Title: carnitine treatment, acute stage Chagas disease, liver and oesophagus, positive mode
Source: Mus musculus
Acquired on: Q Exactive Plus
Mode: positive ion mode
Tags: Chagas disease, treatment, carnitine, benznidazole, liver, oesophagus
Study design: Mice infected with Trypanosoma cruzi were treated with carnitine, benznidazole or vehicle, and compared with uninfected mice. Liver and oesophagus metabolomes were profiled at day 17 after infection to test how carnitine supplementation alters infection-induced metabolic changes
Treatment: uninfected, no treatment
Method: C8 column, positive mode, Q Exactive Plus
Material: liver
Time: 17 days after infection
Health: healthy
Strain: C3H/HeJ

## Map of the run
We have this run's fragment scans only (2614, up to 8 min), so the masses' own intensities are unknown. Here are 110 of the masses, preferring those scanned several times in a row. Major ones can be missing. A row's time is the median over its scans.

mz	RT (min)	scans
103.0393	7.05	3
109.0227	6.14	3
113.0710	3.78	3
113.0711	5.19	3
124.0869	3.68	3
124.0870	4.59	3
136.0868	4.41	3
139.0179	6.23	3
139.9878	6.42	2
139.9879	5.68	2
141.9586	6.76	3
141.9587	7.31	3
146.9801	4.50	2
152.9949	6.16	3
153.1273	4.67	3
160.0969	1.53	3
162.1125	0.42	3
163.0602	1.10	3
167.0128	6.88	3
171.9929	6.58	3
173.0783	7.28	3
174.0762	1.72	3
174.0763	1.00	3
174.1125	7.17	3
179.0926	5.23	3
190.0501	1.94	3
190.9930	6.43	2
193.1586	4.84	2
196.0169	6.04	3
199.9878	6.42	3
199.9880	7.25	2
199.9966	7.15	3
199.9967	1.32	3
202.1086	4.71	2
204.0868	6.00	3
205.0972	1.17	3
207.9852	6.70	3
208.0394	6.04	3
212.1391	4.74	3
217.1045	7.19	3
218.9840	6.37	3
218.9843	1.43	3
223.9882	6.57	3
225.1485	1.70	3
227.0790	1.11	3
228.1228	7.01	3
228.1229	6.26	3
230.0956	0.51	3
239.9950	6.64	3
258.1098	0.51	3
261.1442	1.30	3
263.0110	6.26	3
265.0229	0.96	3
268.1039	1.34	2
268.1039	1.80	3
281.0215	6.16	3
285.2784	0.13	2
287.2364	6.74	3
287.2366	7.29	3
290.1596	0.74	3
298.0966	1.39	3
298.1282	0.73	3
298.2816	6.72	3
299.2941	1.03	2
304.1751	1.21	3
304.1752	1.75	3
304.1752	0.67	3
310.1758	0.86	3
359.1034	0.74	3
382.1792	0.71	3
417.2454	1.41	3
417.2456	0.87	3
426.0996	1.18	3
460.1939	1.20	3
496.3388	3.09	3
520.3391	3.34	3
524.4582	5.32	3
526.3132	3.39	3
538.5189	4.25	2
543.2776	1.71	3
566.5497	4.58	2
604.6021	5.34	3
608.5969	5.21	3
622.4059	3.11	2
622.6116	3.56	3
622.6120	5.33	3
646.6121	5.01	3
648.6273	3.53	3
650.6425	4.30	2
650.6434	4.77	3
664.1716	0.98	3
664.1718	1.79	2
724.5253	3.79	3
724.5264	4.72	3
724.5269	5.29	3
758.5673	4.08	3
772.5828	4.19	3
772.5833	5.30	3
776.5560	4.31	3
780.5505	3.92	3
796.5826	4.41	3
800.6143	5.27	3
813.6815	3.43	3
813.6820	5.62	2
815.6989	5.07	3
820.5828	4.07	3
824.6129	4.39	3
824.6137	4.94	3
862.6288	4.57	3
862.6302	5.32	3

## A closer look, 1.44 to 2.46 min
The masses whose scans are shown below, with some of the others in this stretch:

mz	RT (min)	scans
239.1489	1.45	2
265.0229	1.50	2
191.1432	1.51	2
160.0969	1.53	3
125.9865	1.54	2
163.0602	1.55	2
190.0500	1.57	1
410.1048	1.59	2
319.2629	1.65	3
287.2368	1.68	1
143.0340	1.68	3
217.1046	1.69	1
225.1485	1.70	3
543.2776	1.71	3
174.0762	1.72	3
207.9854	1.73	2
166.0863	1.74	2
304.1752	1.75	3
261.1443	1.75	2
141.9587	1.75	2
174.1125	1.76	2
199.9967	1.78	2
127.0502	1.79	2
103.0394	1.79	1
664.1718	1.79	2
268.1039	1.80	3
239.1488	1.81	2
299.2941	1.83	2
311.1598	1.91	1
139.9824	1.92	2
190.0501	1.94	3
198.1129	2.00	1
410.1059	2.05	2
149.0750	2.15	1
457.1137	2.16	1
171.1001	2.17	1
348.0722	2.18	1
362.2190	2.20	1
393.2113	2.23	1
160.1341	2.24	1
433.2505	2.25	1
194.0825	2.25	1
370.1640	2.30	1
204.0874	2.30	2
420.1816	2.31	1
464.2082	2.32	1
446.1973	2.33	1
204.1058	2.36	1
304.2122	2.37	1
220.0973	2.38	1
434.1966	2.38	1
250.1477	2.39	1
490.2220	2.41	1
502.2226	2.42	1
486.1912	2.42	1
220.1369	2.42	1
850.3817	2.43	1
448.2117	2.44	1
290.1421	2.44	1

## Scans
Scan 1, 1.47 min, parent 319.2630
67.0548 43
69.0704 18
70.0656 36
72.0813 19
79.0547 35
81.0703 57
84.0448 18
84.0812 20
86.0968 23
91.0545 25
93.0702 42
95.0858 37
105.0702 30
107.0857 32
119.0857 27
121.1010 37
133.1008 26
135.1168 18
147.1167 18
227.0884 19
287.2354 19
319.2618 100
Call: Small ions: 147.1167 C11H15+, 135.1168 C10H15+, 133.1008 C10H13+, 121.1010 C9H13+, 119.0857 C9H11+, 107.0857 C8H11+, 105.0702 C8H9+, 95.0858 C7H11+, 93.0702 C7H9+, 91.0545 C7H7+, 86.0968 C5H12N+, 84.0812 C5H10N+, 84.0448 C4H6NO+, 81.0703 C6H9+, 79.0547 C6H7+, 72.0813 C4H10N+, 70.0656 C4H8N+, 69.0704 C5H9+, 67.0548 C5H7+. Often a marker: 91.0545 (benzyl or tropylium), 86.0968 (leucine or isoleucine immonium), 84.0812 (lysine or pipecolate immonium); isomers are possible.

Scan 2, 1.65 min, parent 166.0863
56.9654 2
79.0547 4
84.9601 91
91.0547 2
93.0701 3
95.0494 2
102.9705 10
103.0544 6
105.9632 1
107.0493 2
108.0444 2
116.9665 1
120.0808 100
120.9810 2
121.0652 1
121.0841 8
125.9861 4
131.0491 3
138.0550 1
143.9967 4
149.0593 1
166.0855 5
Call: Composition C9H12NO2+; not identified further. May be an in-source fragment. Some main peaks are unassigned, so the spectrum may be mixed.

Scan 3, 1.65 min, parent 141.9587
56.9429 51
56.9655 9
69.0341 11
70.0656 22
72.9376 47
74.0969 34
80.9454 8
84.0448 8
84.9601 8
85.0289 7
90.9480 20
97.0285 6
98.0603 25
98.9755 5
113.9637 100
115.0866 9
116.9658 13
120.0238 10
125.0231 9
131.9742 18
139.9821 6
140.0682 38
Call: Reads as iron adduct ion (FeC3H4NO2+). (p = 0.97)

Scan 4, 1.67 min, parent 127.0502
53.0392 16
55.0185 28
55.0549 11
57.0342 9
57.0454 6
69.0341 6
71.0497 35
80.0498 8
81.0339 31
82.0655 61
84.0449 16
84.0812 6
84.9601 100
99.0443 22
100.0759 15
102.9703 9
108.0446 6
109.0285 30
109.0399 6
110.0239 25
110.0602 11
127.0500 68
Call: Ion C5H7N2O2+, likely [M+H]+ of C5H6N2O2; structure open.

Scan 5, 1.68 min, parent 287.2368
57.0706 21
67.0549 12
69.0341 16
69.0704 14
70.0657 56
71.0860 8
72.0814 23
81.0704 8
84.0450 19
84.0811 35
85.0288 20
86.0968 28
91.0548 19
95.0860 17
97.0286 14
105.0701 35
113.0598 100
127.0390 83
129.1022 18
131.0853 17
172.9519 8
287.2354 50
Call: Small ions: 131.0853 C10H11+, 105.0701 C8H9+, 95.0860 C7H11+, 91.0548 C7H7+, 86.0968 C5H12N+, 85.0288 C4H5O2+, 84.0811 C5H10N+, 84.0450 C4H6NO+, 81.0704 C6H9+, 72.0814 C4H10N+, 71.0860 C5H11+, 70.0657 C4H8N+, 69.0704 C5H9+, 69.0341 C4H5O+, 67.0549 C5H7+, 57.0706 C4H9+. Often a marker: 91.0548 (benzyl or tropylium), 86.0968 (leucine or isoleucine immonium), 84.0811 (lysine or pipecolate immonium); isomers are possible.

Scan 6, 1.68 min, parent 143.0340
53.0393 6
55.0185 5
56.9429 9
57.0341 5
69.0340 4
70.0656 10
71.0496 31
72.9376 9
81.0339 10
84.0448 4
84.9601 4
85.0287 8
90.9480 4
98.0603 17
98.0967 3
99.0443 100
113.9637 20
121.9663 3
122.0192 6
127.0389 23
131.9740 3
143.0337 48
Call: Losses from the precursor: CO2 to 99.0443. Small ions: 85.0287 C4H5O2+, 81.0339 C5H5O+, 71.0496 C4H7O+, 57.0341 C3H5O+, 53.0393 C4H5+.

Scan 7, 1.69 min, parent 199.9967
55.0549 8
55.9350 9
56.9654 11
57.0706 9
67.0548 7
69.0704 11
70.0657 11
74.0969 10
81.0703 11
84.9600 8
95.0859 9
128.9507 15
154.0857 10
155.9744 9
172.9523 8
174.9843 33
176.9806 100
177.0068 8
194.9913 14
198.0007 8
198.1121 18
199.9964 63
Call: Reads as iron adduct ion (FeC2H9N4O2Na+). (p = 0.93)

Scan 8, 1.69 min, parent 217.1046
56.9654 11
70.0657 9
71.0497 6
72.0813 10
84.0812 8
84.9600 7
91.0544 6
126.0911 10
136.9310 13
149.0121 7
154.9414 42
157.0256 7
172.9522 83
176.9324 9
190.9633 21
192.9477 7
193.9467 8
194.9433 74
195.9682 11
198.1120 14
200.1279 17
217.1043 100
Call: Reads as inorganic or metal-containing ion. This scan alone may not settle the call. (p = 0.78)

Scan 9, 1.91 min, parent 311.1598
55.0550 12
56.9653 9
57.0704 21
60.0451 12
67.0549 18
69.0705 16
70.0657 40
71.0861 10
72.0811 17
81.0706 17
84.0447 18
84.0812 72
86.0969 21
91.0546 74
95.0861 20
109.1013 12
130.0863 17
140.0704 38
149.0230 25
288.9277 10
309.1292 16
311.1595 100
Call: Tentative composition C15H23N2O5+. The call may need more than this one scan. (p = 0.72).
Peaks: 55.0550 = C4H7+; 57.0704 = C4H9+; 60.0451 = C2H6NO+; 67.0549 = C5H7+; 69.0705 = C5H9+; 70.0657 = C4H8N+; 71.0861 = C5H11+; 72.0811 = C4H10N+; 81.0706 = C6H9+; 84.0447 = C4H6NO+; 84.0812 = C5H10N+; 86.0969 = C5H12N+; 91.0546 = C7H7+; 95.0861 = C7H11+; 109.1013 = C8H13+; 130.0863 = C6H12NO2+; 140.0704 = C7H10NO2+; 149.0230 = C8H5O3+; 311.1595 = C15H23N2O5+ precursor

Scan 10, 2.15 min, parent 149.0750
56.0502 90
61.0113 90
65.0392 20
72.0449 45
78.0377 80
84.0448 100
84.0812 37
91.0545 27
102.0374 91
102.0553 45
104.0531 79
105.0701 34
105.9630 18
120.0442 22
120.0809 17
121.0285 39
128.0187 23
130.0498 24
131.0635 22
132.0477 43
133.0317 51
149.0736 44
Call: Tentative composition C5H13N2OS+. The call may need more than this one scan. (p = 0.77).
Structure candidates for C5H12N2OS [M+H]+, most likely first: 0.55 3-amino-N-(2-sulfanylethyl)propanamide, NCCC(=O)NCCS; 0.45 something else
Peaks: 56.0502 = C3H6N+ (loss of C2H7NOS); 61.0113 = C2H5S+ (loss of C3H8N2O); 65.0392 = C5H5+; 72.0449 = C3H6NO+ (loss of C2H7NS); 78.0377 = C2H8NS+ (loss of C3H5NO); 84.0448 = C4H6NO+; 84.0812 = C5H10N+ (loss of H3NOS); 102.0374 = C4H8NS+ (loss of CH5NO); 104.0531 = C4H10NS+ (loss of CH3NO); 131.0635 = C5H11N2S+ (loss of H2O); 132.0477 = C5H10NOS+ (loss of NH3); 149.0736 = C5H13N2OS+ precursor

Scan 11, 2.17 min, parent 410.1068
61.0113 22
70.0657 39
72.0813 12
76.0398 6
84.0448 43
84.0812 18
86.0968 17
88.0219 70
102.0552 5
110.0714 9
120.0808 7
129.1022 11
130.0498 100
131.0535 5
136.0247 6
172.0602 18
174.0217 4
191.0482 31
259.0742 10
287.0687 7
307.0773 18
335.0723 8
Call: Ion C14H24N3O7S2+, likely [M+H]+ of C14H23N3O7S2; structure open. (p = 0.96). Class: Carboxylic acids and derivatives.
Structure candidates for C14H23N3O7S2 [M+H]+, most likely first: 0.21 CSCSCC(NC(=O)CCC(NC(C)=O)C(=O)O)C(=O)NCC(=O)O (in silico); 0.08 CSCSCC(NC(=O)C(CCC(=O)O)NC(C)=O)C(=O)NCC(=O)O; 0.71 something else
Peaks: 61.0113 = C2H5S+; 70.0657 = C4H8N+; 72.0813 = C4H10N+; 76.0398 = C2H6NO2+; 84.0448 = C4H6NO+; 84.0812 = C5H10N+; 86.0968 = C5H12N+; 88.0219 = C3H6NS+; 102.0552 = C4H8NO2+; 110.0714 = C5H8N3+; 120.0808 = C8H10N+; 129.1022 = C6H13N2O+; 130.0498 = C5H8NO3+; 172.0602 = C7H10NO4+; 174.0217 = C6H8NO3S+; 191.0482 = C6H11N2O3S+; 259.0742 = C10H15N2O4S+; 287.0687 = C11H15N2O5S+; 307.0773 = C11H19N2O4S2+; 335.0723 = C12H19N2O5S2+ (loss of C2H5NO2)

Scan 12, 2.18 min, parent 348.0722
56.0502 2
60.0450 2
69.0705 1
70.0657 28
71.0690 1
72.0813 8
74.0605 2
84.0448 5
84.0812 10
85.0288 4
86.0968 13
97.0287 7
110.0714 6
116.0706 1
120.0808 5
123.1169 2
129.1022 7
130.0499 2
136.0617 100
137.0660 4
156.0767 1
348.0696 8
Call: [M+H]+ of C10H14N5O7P; best candidate, uncertain: adenosine 5'-monophosphate, Nc1ncnc2c1ncn2C1OC(COP(=O)(O)O)C(O)C1O. (p = 0.65). Class: Purine nucleotides.
Structure candidates for C10H14N5O7P [M+H]+, most likely first: 0.65 adenosine 5'-monophosphate, Nc1ncnc2c1ncn2C1OC(COP(=O)(O)O)C(O)C1O; 0.03 2'-Adenylic acid, Nc1ncnc2c1ncn2C1OC(CO)C(O)C1OP(=O)(O)O; 0.32 something else
Peaks: 70.0657 = C4H8N+; 72.0813 = C4H10N+; 84.0448 = C4H6NO+; 84.0812 = C5H10N+; 86.0968 = C5H12N+; 97.0287 = C5H5O2+; 110.0714 = C5H8N3+; 120.0808 = C8H10N+; 129.1022 = C6H13N2O+; 136.0617 = C5H6N5+; 348.0696 = C10H15N5O7P+ precursor

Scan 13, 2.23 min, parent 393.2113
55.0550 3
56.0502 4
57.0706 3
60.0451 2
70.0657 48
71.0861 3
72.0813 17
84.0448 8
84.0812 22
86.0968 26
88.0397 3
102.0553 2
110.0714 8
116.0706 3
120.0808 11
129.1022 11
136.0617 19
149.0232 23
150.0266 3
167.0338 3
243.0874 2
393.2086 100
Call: Small ions: 120.0808 C8H10N+, 116.0706 C5H10NO2+, 88.0397 C3H6NO2+, 86.0968 C5H12N+, 84.0812 C5H10N+, 84.0448 C4H6NO+, 72.0813 C4H10N+, 71.0861 C5H11+, 70.0657 C4H8N+, 57.0706 C4H9+, 56.0502 C3H6N+, 55.0550 C4H7+. Often a marker: 120.0808 (phenylalanine immonium), 86.0968 (leucine or isoleucine immonium), 84.0812 (lysine or pipecolate immonium); isomers are possible.

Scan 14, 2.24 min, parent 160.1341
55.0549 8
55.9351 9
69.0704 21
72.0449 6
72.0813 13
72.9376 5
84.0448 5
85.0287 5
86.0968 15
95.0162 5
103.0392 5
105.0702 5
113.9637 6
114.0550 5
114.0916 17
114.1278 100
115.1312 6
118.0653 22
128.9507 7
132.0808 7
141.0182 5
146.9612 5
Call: Composition C8H18NO2+; not identified further. (p = 1.00). Class: Carboxylic acids and derivatives.
Peaks: 55.0549 = C4H7+; 69.0704 = C5H9+ (loss of C3H9NO2); 72.0449 = C3H6NO+ (loss of C5H12O); 72.0813 = C4H10N+ (loss of C4H8O2); 84.0448 = C4H6NO+; 85.0287 = C4H5O2+; 86.0968 = C5H12N+ (loss of C3H6O2); 114.0916 = C6H12NO+ (loss of C2H6O); 114.1278 = C7H16N+ (loss of CH2O2)

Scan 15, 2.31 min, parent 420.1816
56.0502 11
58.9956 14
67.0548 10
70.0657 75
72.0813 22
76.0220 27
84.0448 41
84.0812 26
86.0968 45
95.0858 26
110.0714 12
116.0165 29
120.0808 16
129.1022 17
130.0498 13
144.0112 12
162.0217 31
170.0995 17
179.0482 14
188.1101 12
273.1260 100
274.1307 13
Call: Small ions: 130.0498 C5H8NO3+, 120.0808 C8H10N+, 95.0858 C7H11+, 86.0968 C5H12N+, 84.0812 C5H10N+, 84.0448 C4H6NO+, 72.0813 C4H10N+, 70.0657 C4H8N+, 67.0548 C5H7+, 56.0502 C3H6N+. Often a marker: 120.0808 (phenylalanine immonium), 84.0812 (lysine or pipecolate immonium), 84.0448 (glutamate or glutamine fragment); isomers are possible.

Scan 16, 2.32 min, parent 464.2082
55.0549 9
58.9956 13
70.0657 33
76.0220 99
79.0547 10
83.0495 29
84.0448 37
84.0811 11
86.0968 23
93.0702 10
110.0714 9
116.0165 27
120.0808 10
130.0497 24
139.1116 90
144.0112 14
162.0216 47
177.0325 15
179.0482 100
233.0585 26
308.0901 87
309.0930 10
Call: Tentative: 4-hydroxynonenal glutathione (C19H33N3O8S, [M+H]+), CCCCCC(O)C(CC=O)SCC(NC(=O)CCC(N)C(=O)O)C(=O)NCC(=O)O, or a close isomer.
Peaks: 76.0220 = C2H6NS+; 83.0495 = C5H7O+; 84.0448 = C4H6NO+; 84.0811 = C5H10N+; 86.0968 = C5H12N+; 116.0165 = C4H6NOS+; 130.0497 = C5H8NO3+; 139.1116 = C9H15O+; 179.0482 = C5H11N2O3S+; 233.0585 = C8H13N2O4S+; 308.0901 = C10H18N3O6S+

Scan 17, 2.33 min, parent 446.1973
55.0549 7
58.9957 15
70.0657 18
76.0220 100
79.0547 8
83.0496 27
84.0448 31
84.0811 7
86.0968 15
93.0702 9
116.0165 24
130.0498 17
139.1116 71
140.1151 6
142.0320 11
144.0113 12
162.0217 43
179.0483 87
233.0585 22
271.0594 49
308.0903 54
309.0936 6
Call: Appears at about the same time as scan 16, and together they fit one molecule, C19H33N3O8S, as [M+H]+ there and [M+H-H2O]+ here. The ion is then C19H32N3O7S+.
Peaks: 58.9957 = C2H3S+; 76.0220 = C2H6NS+; 79.0547 = C6H7+; 83.0496 = C5H7O+; 84.0448 = C4H6NO+; 116.0165 = C4H6NOS+; 130.0498 = C5H8NO3+; 139.1116 = C9H15O+; 142.0320 = C6H8NOS+; 144.0113 = C5H6NO2S+; 162.0217 = C5H8NO3S+; 179.0483 = C5H11N2O3S+; 233.0585 = C8H13N2O4S+; 308.0903 = C10H18N3O6S+

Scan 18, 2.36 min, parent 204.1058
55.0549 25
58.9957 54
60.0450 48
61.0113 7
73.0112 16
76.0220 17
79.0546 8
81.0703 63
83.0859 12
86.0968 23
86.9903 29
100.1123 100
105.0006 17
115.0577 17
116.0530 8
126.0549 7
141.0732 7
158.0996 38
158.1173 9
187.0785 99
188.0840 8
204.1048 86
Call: Ion C9H18NO2S+, likely [M+H]+ of C9H17NO2S; structure open. (p = 0.98). Class: Carboxylic acids and derivatives.
Structure candidates for C9H17NO2S [M+H]+, most likely first: 0.27 2-pentyl-1,3-thiazolidine-4-carboxylic acid, CCCCCC1NC(C(=O)O)CS1; 0.12 2-pentan-2-yl-1,3-thiazolidine-4-carboxylic acid, CCCC(C)C1NC(C(=O)O)CS1; 0.04 CC(C)CCC1NC(C(=O)O)CS1 (in silico); 0.03 CCC(C)CC1NC(C(=O)O)CS1 (in silico); 0.54 something else
Peaks: 55.0549 = C4H7+; 58.9957 = C2H3S+; 60.0450 = C2H6NO+; 61.0113 = C2H5S+; 73.0112 = C3H5S+; 76.0220 = C2H6NS+; 79.0546 = C6H7+; 81.0703 = C6H9+; 83.0859 = C6H11+; 86.0968 = C5H12N+; 86.9903 = C3H3OS+; 100.1123 = C6H14N+; 105.0006 = C3H5O2S+ (loss of C6H13N); 115.0577 = C6H11S+ (loss of C3H7NO2); 116.0530 = C5H10NS+ (loss of C4H8O2); 126.0549 = C6H8NO2+; 141.0732 = C8H13S+ (loss of CH5NO2); 158.0996 = C8H16NS+ (loss of CH2O2); 158.1173 = C8H16NO2+ (loss of CH2S); 187.0785 = C9H15O2S+ (loss of NH3); 204.1048 = C9H18NO2S+ precursor

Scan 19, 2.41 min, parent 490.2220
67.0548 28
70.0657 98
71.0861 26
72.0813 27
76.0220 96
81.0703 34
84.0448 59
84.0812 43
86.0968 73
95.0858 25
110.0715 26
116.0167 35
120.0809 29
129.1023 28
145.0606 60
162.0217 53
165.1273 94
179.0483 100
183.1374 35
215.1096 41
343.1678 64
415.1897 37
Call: Losses from the precursor: C2H5NO2 to 415.1897. Small ions: 145.0606 C5H9N2O3+, 120.0809 C8H10N+, 95.0858 C7H11+, 86.0968 C5H12N+, 84.0812 C5H10N+, 84.0448 C4H6NO+, 81.0703 C6H9+, 72.0813 C4H10N+, 71.0861 C5H11+, 70.0657 C4H8N+, 67.0548 C5H7+. Often a marker: 120.0809 (phenylalanine immonium), 84.0812 (lysine or pipecolate immonium), 84.0448 (glutamate or glutamine fragment); isomers are possible.

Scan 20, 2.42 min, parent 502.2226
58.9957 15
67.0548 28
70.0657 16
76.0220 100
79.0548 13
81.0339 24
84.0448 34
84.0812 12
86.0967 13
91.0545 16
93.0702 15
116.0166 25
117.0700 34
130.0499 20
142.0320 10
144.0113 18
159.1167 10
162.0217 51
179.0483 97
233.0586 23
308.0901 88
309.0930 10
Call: Tentative composition C22H36N3O8S+. (p = 0.64).
Peaks: 58.9957 = C2H3S+; 67.0548 = C5H7+; 70.0657 = C4H8N+; 76.0220 = C2H6NS+; 79.0548 = C6H7+; 81.0339 = C5H5O+; 84.0448 = C4H6NO+; 84.0812 = C5H10N+; 86.0967 = C5H12N+; 91.0545 = C7H7+; 93.0702 = C7H9+; 116.0166 = C4H6NOS+; 117.0700 = C9H9+; 130.0499 = C5H8NO3+; 142.0320 = C6H8NOS+; 144.0113 = C5H6NO2S+; 159.1167 = C12H15+; 162.0217 = C5H8NO3S+; 179.0483 = C5H11N2O3S+; 233.0586 = C8H13N2O4S+; 308.0901 = C10H18N3O6S+

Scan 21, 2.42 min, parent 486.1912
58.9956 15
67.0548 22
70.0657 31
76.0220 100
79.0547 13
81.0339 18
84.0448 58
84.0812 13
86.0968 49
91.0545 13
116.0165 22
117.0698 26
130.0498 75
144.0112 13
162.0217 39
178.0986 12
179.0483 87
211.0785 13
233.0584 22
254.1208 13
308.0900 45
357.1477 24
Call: Tentative composition C21H32N3O8S+. (p = 0.54). Class: Carboxylic acids and derivatives.
Peaks: 58.9956 = C2H3S+; 67.0548 = C5H7+; 70.0657 = C4H8N+; 76.0220 = C2H6NS+; 79.0547 = C6H7+; 81.0339 = C5H5O+; 84.0448 = C4H6NO+; 84.0812 = C5H10N+; 86.0968 = C5H12N+; 91.0545 = C7H7+; 116.0165 = C4H6NOS+; 117.0698 = C9H9+; 130.0498 = C5H8NO3+; 144.0112 = C5H6NO2S+; 162.0217 = C5H8NO3S+; 178.0986 = C9H12N3O+; 179.0483 = C5H11N2O3S+; 211.0785 = C11H15O2S+; 233.0584 = C8H13N2O4S+; 254.1208 = C13H20NO2S+; 357.1477 = C16H25N2O5S+

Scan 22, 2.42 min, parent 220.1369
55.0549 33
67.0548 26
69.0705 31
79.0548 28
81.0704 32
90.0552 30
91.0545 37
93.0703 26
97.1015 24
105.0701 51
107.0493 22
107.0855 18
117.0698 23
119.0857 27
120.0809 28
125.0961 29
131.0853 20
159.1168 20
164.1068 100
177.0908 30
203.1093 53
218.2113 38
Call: Tentative composition C10H22NO2S+. The call may need more than this one scan. (p = 0.80).
Peaks: 55.0549 = C4H7+; 67.0548 = C5H7+; 69.0705 = C5H9+; 79.0548 = C6H7+; 81.0704 = C6H9+; 90.0552 = C3H8NO2+; 91.0545 = C7H7+; 93.0703 = C7H9+; 97.1015 = C7H13+; 105.0701 = C8H9+; 107.0493 = C7H7O+; 107.0855 = C8H11+; 117.0698 = C9H9+; 119.0857 = C9H11+; 120.0809 = C8H10N+; 125.0961 = C8H13O+; 203.1093 = C10H19O2S+ (loss of NH3)

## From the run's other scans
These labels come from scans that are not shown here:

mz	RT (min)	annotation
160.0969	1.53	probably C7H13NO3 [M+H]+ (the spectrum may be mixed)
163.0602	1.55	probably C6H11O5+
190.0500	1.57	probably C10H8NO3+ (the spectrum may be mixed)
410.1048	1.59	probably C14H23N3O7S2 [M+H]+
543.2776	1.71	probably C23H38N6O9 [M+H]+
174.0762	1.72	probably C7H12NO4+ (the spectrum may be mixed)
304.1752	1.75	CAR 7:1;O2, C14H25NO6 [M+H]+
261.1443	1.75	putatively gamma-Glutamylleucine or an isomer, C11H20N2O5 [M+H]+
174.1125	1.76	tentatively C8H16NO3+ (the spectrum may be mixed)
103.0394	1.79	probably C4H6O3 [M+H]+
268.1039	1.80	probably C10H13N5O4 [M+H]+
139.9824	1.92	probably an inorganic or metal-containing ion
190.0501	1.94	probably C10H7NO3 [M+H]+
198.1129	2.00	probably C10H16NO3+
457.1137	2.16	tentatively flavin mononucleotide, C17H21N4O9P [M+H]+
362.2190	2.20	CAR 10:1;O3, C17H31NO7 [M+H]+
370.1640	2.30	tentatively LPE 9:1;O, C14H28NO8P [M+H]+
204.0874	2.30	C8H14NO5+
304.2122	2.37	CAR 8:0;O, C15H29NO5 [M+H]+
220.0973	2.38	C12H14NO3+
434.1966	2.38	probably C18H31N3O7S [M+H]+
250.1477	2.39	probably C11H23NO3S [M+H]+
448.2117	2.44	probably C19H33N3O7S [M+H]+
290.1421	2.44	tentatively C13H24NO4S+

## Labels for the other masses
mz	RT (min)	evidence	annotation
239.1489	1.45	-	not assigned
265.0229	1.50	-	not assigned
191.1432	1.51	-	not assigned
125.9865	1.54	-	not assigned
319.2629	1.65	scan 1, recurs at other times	not assigned (perhaps background, or a peak's tail)
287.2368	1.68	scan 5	not assigned
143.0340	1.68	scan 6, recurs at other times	not assigned (perhaps background, or a peak's tail)
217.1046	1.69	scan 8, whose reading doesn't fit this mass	not assigned
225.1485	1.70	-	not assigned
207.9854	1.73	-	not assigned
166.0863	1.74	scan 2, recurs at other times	probably C9H12NO2+ (the spectrum may be mixed) (perhaps background, or a peak's tail)
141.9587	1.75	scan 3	probably an iron adduct ion
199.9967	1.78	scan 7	probably an iron adduct ion
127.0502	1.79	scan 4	probably C5H6N2O2 [M+H]+
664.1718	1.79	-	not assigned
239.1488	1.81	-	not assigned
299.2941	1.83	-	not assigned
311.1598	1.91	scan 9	tentatively C15H23N2O5+
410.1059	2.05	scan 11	probably C14H23N3O7S2 [M+H]+
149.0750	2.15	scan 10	tentatively C5H13N2OS+
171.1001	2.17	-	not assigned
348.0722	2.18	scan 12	tentatively adenosine 5'-monophosphate, C10H14N5O7P [M+H]+
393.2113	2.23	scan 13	not assigned
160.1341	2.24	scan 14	C8H18NO2+
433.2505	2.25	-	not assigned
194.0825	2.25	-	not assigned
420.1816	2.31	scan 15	not assigned
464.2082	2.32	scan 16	tentatively 4-hydroxynonenal glutathione or an isomer, C19H33N3O8S [M+H]+
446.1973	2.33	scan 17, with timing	probably [M+H-H2O]+ of the molecule that gives 464.2082 (tentatively 4-hydroxynonenal glutathione or an isomer)
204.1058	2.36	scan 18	probably C9H17NO2S [M+H]+
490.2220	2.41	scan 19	not assigned
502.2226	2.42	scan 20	tentatively C22H36N3O8S+
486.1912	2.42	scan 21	tentatively C21H32N3O8S+
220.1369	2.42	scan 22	tentatively C10H22NO2S+
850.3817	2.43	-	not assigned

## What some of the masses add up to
- At 2.32 min, 2 masses probably come from one molecule, tentatively 4-hydroxynonenal glutathione or an isomer (C19H33N3O8S): 464.2082 [M+H]+ and 446.1973 [M+H-H2O]+.